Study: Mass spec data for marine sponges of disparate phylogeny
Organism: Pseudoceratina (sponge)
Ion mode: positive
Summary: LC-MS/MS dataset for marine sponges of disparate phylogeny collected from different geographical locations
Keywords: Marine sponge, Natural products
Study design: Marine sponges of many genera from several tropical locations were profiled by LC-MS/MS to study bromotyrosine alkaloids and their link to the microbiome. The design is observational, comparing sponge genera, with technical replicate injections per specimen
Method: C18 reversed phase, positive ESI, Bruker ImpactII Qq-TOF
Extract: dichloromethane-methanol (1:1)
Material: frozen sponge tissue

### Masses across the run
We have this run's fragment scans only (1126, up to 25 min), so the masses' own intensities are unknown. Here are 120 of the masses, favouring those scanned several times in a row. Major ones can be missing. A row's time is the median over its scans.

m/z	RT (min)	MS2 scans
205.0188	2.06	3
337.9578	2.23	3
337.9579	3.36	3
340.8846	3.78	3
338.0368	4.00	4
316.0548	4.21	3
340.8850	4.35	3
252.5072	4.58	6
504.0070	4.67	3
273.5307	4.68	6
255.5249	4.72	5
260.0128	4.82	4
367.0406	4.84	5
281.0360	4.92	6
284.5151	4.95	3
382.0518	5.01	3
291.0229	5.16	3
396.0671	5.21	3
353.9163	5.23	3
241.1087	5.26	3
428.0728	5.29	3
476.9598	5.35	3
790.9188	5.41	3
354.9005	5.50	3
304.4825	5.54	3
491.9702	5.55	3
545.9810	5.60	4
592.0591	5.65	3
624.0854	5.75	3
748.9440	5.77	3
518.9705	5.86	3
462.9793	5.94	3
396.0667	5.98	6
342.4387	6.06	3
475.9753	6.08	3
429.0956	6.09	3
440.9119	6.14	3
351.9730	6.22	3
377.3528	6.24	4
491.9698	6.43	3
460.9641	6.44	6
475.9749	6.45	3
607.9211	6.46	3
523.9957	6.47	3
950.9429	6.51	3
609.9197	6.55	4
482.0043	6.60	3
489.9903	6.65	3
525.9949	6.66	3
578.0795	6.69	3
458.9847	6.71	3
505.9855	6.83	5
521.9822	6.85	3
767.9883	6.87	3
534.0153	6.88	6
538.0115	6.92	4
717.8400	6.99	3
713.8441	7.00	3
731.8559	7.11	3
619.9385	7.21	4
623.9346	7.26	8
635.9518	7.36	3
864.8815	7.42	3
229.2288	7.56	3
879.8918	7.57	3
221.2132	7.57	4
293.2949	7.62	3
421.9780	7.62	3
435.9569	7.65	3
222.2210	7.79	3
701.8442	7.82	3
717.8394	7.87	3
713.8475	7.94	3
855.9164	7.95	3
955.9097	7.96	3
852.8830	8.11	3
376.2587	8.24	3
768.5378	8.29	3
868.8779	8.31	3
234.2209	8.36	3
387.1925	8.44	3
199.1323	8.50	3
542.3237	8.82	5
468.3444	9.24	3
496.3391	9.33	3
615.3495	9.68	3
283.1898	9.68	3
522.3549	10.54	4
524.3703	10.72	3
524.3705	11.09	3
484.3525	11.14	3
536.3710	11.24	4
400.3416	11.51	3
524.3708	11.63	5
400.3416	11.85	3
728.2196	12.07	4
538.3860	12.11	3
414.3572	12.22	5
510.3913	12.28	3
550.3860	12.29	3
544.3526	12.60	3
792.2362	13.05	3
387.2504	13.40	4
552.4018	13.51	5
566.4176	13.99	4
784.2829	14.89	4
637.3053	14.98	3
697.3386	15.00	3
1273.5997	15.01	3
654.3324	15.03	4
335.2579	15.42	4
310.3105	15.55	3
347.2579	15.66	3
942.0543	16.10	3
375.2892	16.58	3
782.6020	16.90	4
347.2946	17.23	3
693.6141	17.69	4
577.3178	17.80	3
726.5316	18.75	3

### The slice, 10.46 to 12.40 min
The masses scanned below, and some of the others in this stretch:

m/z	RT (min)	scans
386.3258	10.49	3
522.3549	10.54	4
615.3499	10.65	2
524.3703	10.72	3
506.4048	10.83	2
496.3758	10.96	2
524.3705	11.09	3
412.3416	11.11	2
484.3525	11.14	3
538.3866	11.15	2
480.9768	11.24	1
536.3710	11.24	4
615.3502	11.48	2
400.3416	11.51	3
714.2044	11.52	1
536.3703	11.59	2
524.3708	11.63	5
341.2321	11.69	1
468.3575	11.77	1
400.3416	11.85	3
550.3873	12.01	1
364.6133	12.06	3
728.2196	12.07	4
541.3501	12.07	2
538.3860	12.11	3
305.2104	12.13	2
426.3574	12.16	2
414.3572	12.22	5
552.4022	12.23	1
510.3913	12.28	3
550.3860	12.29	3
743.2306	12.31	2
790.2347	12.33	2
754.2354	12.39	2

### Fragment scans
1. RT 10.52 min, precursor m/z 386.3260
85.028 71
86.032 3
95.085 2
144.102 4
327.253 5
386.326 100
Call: Lipid: CAR 15:0 (C22H43NO4, [M+H]+).
Annotated peaks:
  85.028 C4H5O2+
  144.102 C7H14NO2+
  327.253 C19H35O4+ (loss of C3H9N)
  386.326 C22H44NO4+ precursor

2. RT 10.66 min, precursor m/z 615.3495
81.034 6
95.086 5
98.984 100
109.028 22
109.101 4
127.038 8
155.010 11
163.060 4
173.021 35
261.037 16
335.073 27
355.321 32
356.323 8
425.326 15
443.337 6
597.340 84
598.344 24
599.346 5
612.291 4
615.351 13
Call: C28H56O12P+; most likely C28H55O12P as [M+H]+. No structure assigned. Confidence 0.97. Likely class: Glycerophospholipids.
Annotated peaks:
  81.034 C5H5O+
  95.086 C7H11+
  98.984 H4O4P+
  109.028 C6H5O2+
  109.101 C8H13+
  127.038 C6H7O3+
  155.010 C3H8O5P+
  173.021 C3H10O6P+
  261.037 C6H14O9P+
  335.073 C9H20O11P+
  355.321 C22H43O3+
  425.326 C25H45O5+
  443.337 C25H47O6+ (loss of C3H9O6P)
  597.340 C28H54O11P+ (loss of H2O)
  615.351 C28H56O12P+ precursor

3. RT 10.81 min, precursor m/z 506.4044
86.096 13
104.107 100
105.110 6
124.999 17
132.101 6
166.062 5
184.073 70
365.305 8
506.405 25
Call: By mass alone: 104.107 C5H14NO+, 86.096 C5H12N+.

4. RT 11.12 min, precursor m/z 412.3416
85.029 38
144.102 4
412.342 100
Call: The ion is C24H46NO4+. Confidence 1.00. Likely class: Fatty Acyls.
Annotated peaks:
  85.029 C4H5O2+
  144.102 C7H14NO2+
  412.342 C24H46NO4+ precursor

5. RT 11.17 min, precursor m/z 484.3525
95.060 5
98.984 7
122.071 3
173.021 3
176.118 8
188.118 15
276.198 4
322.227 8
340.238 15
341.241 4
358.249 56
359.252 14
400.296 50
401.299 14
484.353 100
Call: By mass alone: 122.071 C6H8N3+, 95.060 C5H7N2+. Candidate ion formulas, none certain: C29H46N3O3+ 0.37.

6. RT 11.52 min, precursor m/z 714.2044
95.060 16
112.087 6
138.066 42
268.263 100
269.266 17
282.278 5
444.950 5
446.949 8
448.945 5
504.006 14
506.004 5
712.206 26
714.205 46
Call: By mass alone: 138.066 C6H8N3O+, 112.087 C5H10N3+, 95.060 C5H7N2+.

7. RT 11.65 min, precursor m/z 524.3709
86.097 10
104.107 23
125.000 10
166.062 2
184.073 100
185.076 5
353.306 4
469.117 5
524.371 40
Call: Level 3: LPC 18:0 | C26H54NO7P | [M+H]+. The spectrum gives chain length, not branching or attachment site.
Annotated peaks:
  86.097 C5H12N+
  104.107 C5H14NO+
  125.000 C2H6O4P+
  184.073 C5H15NO4P+
  353.306 C22H41O3+
  524.371 C26H55NO7P+ precursor

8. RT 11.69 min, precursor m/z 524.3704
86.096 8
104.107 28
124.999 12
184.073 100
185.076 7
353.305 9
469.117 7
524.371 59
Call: LPC 18:0, C26H54NO7P, [M+H]+; lysophosphatidylcholine by its class-specific fragments.
Annotated peaks:
  86.096 C5H12N+
  104.107 C5H14NO+
  124.999 C2H6O4P+
  184.073 C5H15NO4P+
  353.305 C22H41O3+
  524.371 C26H55NO7P+ precursor

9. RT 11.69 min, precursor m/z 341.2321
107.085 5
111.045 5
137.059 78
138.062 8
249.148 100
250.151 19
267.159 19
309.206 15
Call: Losses from the precursor: CH4O to 309.206. By mass alone: 107.085 C8H11+. Candidate ion formulas, none certain: C19H33O5+ 0.41.

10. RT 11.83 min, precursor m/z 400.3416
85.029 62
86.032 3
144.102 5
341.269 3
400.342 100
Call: [M+H]+ of CAR 16:0, C23H45NO4 (rule-based lipid annotation). The spectrum gives chain length, not branching or attachment site.
Annotated peaks:
  85.029 C4H5O2+
  144.102 C7H14NO2+
  341.269 C20H37O4+ (loss of C3H9N)
  400.342 C23H46NO4+ precursor

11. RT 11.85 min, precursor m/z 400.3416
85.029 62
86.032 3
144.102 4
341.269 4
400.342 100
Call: CAR 16:0, C23H45NO4, [M+H]+; acylcarnitine by its class-specific fragments. Branching and the place of the chain on the backbone are not determined.
Annotated peaks:
  85.029 C4H5O2+
  144.102 C7H14NO2+
  341.269 C20H37O4+ (loss of C3H9N)
  400.342 C23H46NO4+ precursor

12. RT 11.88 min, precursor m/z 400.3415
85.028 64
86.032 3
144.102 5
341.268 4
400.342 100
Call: acylcarnitine; CAR 16:0; C23H45NO4; [M+H]+.
Annotated peaks:
  85.028 C4H5O2+
  144.102 C7H14NO2+
  341.268 C20H37O4+ (loss of C3H9N)
  400.342 C23H46NO4+ precursor

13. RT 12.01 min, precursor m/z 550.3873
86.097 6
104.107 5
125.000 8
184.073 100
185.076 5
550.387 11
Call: LPC 20:1, C28H56NO7P, [M+H]+; lysophosphatidylcholine by its class-specific fragments.
Annotated peaks:
  86.097 C5H12N+
  104.107 C5H14NO+
  125.000 C2H6O4P+
  184.073 C5H15NO4P+
  550.387 C28H57NO7P+ precursor

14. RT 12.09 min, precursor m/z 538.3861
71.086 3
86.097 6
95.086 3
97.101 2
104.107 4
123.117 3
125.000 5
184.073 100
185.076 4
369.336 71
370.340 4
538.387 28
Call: Lipid: LPC 19:0 (C27H56NO7P, [M+H]+). Branching and the place of the chain on the backbone are not determined.
Annotated peaks:
  86.097 C5H12N+
  125.000 C2H6O4P+
  184.073 C5H15NO4P+
  369.336 C23H45O3+ (loss of C4H12NO4P)
  538.387 C27H57NO7P+ precursor

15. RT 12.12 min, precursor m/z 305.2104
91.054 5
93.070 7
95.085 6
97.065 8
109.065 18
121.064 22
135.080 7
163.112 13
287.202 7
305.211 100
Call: The ion is C19H29O3+. Confidence 1.00.
Annotated peaks:
  91.054 C7H7+
  93.070 C7H9+
  95.085 C7H11+
  97.065 C6H9O+
  109.065 C7H9O+ (loss of C12H20O2)
  121.064 C8H9O+ (loss of C11H20O2)
  135.080 C9H11O+ (loss of C10H18O2)
  163.112 C11H15O+ (loss of C8H14O2)
  305.211 C19H29O3+ precursor

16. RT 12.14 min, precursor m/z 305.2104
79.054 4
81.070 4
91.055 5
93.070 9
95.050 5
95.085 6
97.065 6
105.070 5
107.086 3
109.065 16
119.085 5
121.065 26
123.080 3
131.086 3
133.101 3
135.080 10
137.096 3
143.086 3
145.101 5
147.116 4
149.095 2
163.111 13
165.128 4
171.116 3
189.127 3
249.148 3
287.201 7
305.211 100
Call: The ion is C19H29O3+. Confidence 1.00.
Annotated peaks:
  79.054 C6H7+
  81.070 C6H9+
  91.055 C7H7+
  93.070 C7H9+
  95.050 C6H7O+
  95.085 C7H11+
  97.065 C6H9O+
  105.070 C8H9+
  107.086 C8H11+ (loss of C11H18O3)
  109.065 C7H9O+ (loss of C12H20O2)
  119.085 C9H11+ (loss of C10H18O3)
  121.065 C8H9O+ (loss of C11H20O2)
  123.080 C8H11O+ (loss of C11H18O2)
  131.086 C10H11+ (loss of C9H18O3)
  133.101 C10H13+ (loss of C9H16O3)
  135.080 C9H11O+ (loss of C10H18O2)
  137.096 C9H13O+ (loss of C10H16O2)
  143.086 C11H11+ (loss of C8H18O3)
  145.101 C11H13+ (loss of C8H16O3)
  147.116 C11H15+ (loss of C8H14O3)
  163.111 C11H15O+ (loss of C8H14O2)
  165.128 C11H17O+ (loss of C8H12O2)
  171.116 C13H15+ (loss of C6H14O3)
  189.127 C13H17O+ (loss of C6H12O2)
  249.148 C15H21O3+ (loss of C4H8)
  287.201 C19H27O2+ (loss of H2O)
  305.211 C19H29O3+ precursor

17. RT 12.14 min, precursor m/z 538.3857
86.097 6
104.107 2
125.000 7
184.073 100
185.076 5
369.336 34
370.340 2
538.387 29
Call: Lipid: LPC 19:0 (C27H56NO7P, [M+H]+). Branching and the place of the chain on the backbone are not determined.
Annotated peaks:
  86.097 C5H12N+
  125.000 C2H6O4P+
  184.073 C5H15NO4P+
  369.336 C23H45O3+ (loss of C4H12NO4P)
  538.387 C27H57NO7P+ precursor

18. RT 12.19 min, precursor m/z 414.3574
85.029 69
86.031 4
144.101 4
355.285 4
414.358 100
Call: The ion is C24H48NO4+. Confidence 1.00. Likely class: Fatty Acyls.
Annotated peaks:
  85.029 C4H5O2+
  144.101 C7H14NO2+
  355.285 C21H39O4+ (loss of C3H9N)
  414.358 C24H48NO4+ precursor

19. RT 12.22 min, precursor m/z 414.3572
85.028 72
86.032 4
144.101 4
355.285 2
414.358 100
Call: The ion is C24H48NO4+. Confidence 1.00. Likely class: Fatty Acyls.
Annotated peaks:
  85.028 C4H5O2+
  144.101 C7H14NO2+
  414.358 C24H48NO4+ precursor

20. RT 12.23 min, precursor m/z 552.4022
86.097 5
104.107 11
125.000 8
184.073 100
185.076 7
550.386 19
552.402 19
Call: Lipid: LPC 20:0 (C28H58NO7P, [M+H]+).
Annotated peaks:
  86.097 C5H12N+
  104.107 C5H14NO+
  125.000 C2H6O4P+
  184.073 C5H15NO4P+
  552.402 C28H59NO7P+ precursor

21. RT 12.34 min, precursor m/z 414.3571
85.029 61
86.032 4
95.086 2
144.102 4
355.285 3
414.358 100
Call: Fragments are those of a acylcarnitine. Mass fits CAR 17:0, C24H47NO4, as [M+H]+.
Annotated peaks:
  85.029 C4H5O2+
  144.102 C7H14NO2+
  355.285 C21H39O4+ (loss of C3H9N)
  414.358 C24H48NO4+ precursor

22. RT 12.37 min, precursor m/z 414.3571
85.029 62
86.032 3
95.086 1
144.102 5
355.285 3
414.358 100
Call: Lipid: CAR 17:0 (C24H47NO4, [M+H]+). Branching and the place of the chain on the backbone are not determined.
Annotated peaks:
  85.029 C4H5O2+
  144.102 C7H14NO2+
  355.285 C21H39O4+ (loss of C3H9N)
  414.358 C24H48NO4+ precursor

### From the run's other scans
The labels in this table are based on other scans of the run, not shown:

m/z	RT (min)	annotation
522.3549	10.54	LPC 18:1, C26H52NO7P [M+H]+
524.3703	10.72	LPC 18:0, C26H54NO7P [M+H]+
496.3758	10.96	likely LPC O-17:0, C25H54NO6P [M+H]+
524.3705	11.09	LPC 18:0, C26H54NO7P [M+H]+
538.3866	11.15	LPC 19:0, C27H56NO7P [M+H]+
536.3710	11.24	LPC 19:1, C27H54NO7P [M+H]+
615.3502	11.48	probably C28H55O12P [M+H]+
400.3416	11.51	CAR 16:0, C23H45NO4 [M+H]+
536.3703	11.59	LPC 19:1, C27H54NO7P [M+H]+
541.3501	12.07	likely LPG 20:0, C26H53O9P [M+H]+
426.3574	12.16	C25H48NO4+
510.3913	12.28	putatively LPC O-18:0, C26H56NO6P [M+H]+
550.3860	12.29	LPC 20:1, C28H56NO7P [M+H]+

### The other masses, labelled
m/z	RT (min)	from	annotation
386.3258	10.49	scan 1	CAR 15:0, C22H43NO4 [M+H]+
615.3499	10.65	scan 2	probably C28H55O12P [M+H]+
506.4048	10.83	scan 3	unknown
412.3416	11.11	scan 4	C24H46NO4+
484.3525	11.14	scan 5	unknown
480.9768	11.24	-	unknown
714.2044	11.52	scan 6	unknown
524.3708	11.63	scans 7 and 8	LPC 18:0, C26H54NO7P [M+H]+
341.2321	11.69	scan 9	unknown
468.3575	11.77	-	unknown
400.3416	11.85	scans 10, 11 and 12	CAR 16:0, C23H45NO4 [M+H]+
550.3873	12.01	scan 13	LPC 20:1, C28H56NO7P [M+H]+
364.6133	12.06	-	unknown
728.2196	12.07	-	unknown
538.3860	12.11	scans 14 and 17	LPC 19:0, C27H56NO7P [M+H]+
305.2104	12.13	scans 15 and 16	C19H29O3+
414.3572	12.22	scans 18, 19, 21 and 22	CAR 17:0, C24H47NO4 [M+H]+
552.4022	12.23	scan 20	LPC 20:0, C28H58NO7P [M+H]+
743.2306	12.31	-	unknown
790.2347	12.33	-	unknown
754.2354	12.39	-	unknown